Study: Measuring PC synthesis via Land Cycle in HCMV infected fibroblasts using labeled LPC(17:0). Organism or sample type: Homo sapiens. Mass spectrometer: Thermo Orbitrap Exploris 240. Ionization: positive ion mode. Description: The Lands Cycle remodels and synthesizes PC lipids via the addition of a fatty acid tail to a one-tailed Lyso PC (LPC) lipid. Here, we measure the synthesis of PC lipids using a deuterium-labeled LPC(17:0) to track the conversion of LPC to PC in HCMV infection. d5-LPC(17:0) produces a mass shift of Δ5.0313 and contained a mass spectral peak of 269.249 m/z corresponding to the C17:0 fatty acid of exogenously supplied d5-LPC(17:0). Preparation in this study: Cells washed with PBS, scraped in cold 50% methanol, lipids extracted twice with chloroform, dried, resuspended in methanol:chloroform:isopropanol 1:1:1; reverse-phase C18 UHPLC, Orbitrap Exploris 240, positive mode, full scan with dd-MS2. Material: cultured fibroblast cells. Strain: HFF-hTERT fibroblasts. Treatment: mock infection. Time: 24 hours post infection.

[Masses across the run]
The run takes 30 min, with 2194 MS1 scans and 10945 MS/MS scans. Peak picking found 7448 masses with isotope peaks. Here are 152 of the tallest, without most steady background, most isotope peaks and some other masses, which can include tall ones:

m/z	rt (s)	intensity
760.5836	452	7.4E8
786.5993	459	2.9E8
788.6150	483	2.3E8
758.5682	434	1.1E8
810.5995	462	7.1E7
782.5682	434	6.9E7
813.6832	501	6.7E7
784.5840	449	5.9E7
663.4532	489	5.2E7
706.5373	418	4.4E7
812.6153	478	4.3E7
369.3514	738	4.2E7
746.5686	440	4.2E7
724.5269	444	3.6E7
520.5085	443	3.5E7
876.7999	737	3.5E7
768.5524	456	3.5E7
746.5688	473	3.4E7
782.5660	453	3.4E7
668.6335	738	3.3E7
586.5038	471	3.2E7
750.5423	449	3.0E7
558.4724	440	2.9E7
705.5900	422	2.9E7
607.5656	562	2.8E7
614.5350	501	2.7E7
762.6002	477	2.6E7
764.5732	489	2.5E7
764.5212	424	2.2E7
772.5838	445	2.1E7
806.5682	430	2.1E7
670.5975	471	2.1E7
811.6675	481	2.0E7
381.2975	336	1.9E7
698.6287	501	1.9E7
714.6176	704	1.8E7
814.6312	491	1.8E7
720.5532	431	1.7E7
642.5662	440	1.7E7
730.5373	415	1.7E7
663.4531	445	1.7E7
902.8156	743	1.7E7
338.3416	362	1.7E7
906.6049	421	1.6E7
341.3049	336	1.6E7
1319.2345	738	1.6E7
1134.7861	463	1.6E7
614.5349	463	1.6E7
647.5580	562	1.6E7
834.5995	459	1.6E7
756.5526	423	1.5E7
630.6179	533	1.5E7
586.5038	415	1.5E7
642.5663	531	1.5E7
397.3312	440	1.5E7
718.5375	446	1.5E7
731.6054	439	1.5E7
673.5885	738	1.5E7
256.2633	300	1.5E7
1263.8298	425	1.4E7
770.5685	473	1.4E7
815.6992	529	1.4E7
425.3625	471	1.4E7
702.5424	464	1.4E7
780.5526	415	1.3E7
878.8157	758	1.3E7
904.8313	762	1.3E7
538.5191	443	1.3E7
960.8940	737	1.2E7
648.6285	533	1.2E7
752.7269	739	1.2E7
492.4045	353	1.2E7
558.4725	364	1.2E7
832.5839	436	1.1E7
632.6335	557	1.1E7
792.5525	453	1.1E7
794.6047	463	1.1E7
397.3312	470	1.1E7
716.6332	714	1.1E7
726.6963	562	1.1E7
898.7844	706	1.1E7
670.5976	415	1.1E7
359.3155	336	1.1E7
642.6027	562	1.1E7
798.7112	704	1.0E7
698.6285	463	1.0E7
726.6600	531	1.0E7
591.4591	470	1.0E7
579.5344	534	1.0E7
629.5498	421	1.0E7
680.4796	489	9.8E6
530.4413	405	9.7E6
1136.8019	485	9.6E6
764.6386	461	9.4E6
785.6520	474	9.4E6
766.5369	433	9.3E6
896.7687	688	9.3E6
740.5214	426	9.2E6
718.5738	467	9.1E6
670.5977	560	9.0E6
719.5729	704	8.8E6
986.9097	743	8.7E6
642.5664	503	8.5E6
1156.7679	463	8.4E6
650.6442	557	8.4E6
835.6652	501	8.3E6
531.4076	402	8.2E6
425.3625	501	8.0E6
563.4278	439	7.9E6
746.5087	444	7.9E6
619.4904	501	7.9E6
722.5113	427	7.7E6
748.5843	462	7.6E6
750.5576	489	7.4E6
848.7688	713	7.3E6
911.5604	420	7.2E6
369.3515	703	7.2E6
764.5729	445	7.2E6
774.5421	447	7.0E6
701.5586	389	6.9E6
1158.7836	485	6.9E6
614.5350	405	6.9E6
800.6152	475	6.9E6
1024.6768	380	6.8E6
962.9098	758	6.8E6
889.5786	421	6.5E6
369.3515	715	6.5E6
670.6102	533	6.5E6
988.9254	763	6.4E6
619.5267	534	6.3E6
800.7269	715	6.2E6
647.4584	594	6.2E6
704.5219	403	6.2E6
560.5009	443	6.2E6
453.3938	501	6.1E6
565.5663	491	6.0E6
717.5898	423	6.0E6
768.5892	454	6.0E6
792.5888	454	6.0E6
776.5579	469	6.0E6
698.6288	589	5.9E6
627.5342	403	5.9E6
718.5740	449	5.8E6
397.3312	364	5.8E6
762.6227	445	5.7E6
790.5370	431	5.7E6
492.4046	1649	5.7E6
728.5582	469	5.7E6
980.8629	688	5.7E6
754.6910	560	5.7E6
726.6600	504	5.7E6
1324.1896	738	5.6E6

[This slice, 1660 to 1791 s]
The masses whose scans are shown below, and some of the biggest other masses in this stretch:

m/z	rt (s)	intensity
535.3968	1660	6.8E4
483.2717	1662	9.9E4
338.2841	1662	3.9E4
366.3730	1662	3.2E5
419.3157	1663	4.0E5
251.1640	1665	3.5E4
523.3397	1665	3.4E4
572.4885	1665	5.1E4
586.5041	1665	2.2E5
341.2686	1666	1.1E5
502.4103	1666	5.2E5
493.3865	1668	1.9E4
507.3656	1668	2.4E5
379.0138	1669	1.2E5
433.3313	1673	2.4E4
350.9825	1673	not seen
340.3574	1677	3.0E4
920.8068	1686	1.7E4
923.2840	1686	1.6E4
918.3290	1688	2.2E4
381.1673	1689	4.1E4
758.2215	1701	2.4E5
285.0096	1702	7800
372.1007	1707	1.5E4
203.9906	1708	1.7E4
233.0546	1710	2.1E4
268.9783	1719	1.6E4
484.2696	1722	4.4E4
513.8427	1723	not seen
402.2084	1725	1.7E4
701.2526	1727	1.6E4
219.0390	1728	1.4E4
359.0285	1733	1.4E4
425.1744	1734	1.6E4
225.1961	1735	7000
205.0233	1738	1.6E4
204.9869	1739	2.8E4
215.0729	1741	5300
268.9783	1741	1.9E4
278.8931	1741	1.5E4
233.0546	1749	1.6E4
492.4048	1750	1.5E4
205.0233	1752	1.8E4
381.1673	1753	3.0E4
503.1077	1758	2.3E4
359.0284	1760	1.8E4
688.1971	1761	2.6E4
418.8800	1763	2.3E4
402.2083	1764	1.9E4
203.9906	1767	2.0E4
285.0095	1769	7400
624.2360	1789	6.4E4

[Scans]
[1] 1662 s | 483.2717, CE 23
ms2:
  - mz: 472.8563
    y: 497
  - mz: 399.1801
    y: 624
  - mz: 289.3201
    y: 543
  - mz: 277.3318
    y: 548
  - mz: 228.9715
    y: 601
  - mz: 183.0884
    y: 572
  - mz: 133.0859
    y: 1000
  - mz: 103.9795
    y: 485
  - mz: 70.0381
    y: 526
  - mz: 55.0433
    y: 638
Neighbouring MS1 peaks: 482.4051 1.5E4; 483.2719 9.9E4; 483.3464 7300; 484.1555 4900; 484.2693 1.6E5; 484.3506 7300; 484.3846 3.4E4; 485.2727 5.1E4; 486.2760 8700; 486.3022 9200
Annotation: Best ion formula, uncertain: C27H40NaO6+. Another ion of the same compound would help confirm this. Some main peaks are unassigned, so the spectrum may be mixed.

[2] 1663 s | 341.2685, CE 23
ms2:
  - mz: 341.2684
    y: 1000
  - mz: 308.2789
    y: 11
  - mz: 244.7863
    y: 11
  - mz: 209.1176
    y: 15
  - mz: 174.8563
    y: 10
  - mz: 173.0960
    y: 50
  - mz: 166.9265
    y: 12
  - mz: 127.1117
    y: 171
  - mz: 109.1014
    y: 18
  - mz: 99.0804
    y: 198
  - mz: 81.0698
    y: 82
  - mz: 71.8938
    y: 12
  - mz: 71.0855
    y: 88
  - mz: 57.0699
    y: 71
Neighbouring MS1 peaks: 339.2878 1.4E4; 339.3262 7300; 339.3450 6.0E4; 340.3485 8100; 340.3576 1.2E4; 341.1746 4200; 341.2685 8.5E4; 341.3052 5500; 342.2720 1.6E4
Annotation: The ion is C20H37O4+.
Assigned peaks: 341.2684 C20H37O4+ (precursor); 173.0960 C12H13O+; 127.1117 C8H15O+; 109.1014 C8H13+; 99.0804 C6H11O+; 81.0698 C6H9+; 71.0855 C5H11+; 57.0699 C4H9+

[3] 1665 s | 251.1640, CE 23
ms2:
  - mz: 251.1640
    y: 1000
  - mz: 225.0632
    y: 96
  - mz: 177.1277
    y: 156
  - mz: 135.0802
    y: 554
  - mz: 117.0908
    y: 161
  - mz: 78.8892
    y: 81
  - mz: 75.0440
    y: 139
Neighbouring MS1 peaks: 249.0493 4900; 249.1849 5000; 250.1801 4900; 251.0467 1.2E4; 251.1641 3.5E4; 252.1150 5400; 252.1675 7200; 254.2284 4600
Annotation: The ion is C15H23O3+.
Assigned peaks: 251.1640 C15H23O3+ (precursor); 177.1277 C12H17O+ loss of C3H6O2; 135.0802 C9H11O+; 117.0908 C6H13O2+; 75.0440 C3H7O2+

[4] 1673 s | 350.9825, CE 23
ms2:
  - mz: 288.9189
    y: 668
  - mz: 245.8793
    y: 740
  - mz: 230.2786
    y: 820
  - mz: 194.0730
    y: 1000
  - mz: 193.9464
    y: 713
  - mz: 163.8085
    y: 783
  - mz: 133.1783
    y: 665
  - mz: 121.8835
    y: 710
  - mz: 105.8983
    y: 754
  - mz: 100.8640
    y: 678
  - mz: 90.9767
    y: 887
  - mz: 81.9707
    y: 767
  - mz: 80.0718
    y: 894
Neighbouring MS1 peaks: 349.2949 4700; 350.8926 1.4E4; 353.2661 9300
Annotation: Likely inorganic or metal-containing ion.

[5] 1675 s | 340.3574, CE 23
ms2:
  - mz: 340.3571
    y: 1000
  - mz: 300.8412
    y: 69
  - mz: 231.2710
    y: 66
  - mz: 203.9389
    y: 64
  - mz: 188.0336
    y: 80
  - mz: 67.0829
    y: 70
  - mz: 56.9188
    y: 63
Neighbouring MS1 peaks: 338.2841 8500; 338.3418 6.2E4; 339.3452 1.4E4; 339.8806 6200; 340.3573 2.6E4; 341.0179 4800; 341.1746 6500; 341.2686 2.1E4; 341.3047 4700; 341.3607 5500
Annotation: Best ion formula, uncertain: C22H46NO+. This scan alone may not settle the call.

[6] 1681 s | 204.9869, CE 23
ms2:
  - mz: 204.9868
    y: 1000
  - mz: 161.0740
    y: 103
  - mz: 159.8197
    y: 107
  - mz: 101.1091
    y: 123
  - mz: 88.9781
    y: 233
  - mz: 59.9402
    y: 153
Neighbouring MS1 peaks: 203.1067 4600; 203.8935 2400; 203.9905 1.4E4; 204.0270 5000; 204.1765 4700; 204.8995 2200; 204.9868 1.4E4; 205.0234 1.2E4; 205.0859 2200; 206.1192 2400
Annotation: Likely inorganic or metal-containing ion. The spectrum may be mixed.

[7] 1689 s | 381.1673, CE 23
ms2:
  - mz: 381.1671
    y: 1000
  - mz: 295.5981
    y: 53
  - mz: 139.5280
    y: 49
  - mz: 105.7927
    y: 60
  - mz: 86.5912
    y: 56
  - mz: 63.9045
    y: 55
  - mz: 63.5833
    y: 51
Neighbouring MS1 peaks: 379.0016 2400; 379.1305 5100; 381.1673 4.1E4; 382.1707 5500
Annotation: Best ion formula, uncertain: C21H26NaO5+. Another ion of the same compound would help confirm this.

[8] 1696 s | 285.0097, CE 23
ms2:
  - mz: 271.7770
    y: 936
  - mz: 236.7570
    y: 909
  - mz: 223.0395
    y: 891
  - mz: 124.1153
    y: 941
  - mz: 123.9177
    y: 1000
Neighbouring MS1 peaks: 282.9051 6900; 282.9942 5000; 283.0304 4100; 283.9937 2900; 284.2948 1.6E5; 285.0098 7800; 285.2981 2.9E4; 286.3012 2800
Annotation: Likely inorganic or metal-containing ion. The spectrum may be mixed.

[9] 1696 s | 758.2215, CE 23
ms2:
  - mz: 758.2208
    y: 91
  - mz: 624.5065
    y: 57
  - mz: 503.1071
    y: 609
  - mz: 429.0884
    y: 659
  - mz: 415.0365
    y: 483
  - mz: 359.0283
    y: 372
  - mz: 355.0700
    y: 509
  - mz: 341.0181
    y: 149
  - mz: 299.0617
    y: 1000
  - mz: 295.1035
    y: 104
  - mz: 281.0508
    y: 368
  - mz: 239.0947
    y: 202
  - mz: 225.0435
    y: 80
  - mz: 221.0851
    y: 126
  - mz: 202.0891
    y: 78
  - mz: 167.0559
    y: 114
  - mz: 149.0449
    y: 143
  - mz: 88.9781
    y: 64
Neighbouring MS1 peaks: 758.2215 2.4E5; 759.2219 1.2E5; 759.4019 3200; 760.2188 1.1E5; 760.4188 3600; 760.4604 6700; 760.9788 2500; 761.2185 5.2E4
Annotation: Formula: undetermined. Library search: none.

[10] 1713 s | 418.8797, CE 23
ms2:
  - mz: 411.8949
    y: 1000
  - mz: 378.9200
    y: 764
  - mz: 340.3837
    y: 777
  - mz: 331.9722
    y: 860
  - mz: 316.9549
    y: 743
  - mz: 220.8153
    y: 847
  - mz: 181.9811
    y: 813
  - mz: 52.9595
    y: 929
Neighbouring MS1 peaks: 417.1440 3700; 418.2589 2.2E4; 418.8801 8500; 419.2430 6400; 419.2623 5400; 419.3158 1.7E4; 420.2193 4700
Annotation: Likely inorganic or metal-containing ion. The spectrum may be mixed.

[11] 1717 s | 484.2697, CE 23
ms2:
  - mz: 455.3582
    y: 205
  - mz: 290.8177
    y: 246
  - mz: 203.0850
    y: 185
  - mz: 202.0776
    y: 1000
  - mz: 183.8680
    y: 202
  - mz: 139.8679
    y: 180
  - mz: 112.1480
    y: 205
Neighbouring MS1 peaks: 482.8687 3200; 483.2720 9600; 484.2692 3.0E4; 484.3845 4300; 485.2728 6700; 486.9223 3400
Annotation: Tentative formulas, best first: C28H38NO6+ 0.14. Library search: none.

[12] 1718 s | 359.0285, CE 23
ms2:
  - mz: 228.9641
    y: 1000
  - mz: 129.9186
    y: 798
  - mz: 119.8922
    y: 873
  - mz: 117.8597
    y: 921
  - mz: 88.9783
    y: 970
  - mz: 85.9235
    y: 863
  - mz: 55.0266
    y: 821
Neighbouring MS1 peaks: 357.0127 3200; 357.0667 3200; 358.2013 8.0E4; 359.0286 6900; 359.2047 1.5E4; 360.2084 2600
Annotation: Likely inorganic or metal-containing ion. The spectrum may be mixed.

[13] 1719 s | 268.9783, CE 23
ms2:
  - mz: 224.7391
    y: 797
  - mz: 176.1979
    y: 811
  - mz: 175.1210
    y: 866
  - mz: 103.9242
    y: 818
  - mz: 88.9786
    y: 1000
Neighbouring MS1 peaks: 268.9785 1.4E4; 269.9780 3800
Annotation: Likely inorganic or metal-containing ion.

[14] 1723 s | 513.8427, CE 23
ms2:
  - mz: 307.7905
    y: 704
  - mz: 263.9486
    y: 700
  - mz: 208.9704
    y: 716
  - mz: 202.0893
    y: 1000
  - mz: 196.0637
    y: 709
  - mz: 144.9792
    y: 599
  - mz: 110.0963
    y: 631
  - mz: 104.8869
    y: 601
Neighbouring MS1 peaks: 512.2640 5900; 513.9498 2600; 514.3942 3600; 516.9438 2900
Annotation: Likely inorganic or metal-containing ion.

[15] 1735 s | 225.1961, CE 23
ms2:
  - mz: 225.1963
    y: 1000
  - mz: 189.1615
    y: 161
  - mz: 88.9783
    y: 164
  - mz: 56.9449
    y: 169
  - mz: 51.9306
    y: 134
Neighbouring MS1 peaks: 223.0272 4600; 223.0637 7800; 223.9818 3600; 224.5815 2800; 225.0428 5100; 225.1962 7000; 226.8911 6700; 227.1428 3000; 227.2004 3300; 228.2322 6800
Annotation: Best ion formula, uncertain: C13H25N2O+. The spectrum may be mixed.

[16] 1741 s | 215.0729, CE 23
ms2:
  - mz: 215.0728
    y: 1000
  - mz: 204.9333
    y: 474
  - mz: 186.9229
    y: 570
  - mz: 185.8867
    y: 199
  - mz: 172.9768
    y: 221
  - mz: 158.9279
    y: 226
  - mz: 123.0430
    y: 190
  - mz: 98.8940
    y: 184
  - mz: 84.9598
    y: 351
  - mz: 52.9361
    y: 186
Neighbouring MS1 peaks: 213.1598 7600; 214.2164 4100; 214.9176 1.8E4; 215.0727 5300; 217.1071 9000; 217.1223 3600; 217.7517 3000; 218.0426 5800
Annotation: Likely inorganic or metal-containing ion. The spectrum may be mixed.

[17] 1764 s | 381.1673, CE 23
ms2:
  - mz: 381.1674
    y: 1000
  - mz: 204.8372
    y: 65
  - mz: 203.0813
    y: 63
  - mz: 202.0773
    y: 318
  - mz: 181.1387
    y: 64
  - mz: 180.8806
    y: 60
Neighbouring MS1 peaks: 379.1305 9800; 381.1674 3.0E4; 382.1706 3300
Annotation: C16H22FN6O4+ fits the precursor's mass; [M+H]+ of C16H21FN6O4. Structure not assigned.
Assigned peaks: 381.1674 C16H22FN6O4+ (precursor); 202.0773 C11H9FN3+; 181.1387 C12H18F+

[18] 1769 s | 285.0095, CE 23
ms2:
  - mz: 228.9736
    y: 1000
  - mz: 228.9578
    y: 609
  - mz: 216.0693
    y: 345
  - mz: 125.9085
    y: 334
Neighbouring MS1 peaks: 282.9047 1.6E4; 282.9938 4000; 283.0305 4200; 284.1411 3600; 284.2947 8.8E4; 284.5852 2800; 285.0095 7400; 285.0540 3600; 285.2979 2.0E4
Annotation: Likely inorganic or metal-containing ion. The spectrum may be mixed.

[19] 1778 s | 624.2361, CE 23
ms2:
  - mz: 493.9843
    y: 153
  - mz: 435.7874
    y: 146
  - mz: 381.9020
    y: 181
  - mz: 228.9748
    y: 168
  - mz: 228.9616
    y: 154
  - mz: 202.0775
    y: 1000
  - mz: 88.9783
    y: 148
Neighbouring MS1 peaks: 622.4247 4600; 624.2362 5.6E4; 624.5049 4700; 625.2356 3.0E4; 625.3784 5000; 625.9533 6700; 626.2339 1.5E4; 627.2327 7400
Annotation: Tentative formulas, best first: C33H39NO9P+ 0.22. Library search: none.

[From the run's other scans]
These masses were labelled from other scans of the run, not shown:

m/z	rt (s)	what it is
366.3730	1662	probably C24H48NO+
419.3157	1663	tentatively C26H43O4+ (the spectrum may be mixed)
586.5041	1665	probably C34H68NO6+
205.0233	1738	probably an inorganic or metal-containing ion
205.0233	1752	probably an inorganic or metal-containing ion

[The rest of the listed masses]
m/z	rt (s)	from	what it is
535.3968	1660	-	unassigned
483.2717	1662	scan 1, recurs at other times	tentatively C27H40NaO6+ (the spectrum may be mixed) (perhaps background, or a peak's tail)
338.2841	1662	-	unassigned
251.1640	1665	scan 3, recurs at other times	C15H23O3+ (perhaps background, or a peak's tail)
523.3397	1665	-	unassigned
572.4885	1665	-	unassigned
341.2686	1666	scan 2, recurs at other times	C20H37O4+ (perhaps background, or a peak's tail)
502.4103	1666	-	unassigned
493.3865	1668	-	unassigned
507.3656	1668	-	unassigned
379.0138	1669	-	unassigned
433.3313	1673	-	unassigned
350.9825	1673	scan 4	probably an inorganic or metal-containing ion (not in the survey scan, so doubtful)
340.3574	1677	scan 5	tentatively C22H46NO+
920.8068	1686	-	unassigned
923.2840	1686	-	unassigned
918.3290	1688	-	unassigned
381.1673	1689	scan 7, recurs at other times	tentatively C21H26NaO5+ (perhaps background, or a peak's tail)
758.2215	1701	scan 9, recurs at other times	unassigned (perhaps background, or a peak's tail)
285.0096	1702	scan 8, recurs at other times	probably an inorganic or metal-containing ion (perhaps background, or a peak's tail)
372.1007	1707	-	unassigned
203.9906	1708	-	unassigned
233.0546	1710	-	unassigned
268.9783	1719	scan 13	probably an inorganic or metal-containing ion
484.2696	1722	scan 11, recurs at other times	unassigned (perhaps background, or a peak's tail)
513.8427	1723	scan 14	probably an inorganic or metal-containing ion (not in the survey scan, so doubtful)
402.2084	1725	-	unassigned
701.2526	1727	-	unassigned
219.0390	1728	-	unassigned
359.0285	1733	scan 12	probably an inorganic or metal-containing ion
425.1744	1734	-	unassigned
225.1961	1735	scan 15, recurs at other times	tentatively C13H25N2O+ (the spectrum may be mixed) (perhaps background, or a peak's tail)
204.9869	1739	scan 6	probably an inorganic or metal-containing ion
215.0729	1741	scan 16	probably an inorganic or metal-containing ion
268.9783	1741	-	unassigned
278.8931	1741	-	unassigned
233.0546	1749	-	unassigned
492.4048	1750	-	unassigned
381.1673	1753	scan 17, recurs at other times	probably C16H21FN6O4 [M+H]+ (perhaps background, or a peak's tail)
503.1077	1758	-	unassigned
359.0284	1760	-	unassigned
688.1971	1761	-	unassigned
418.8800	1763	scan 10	probably an inorganic or metal-containing ion
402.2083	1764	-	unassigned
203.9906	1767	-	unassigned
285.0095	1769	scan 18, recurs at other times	probably an inorganic or metal-containing ion (perhaps background, or a peak's tail)
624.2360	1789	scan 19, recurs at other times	unassigned (perhaps background, or a peak's tail)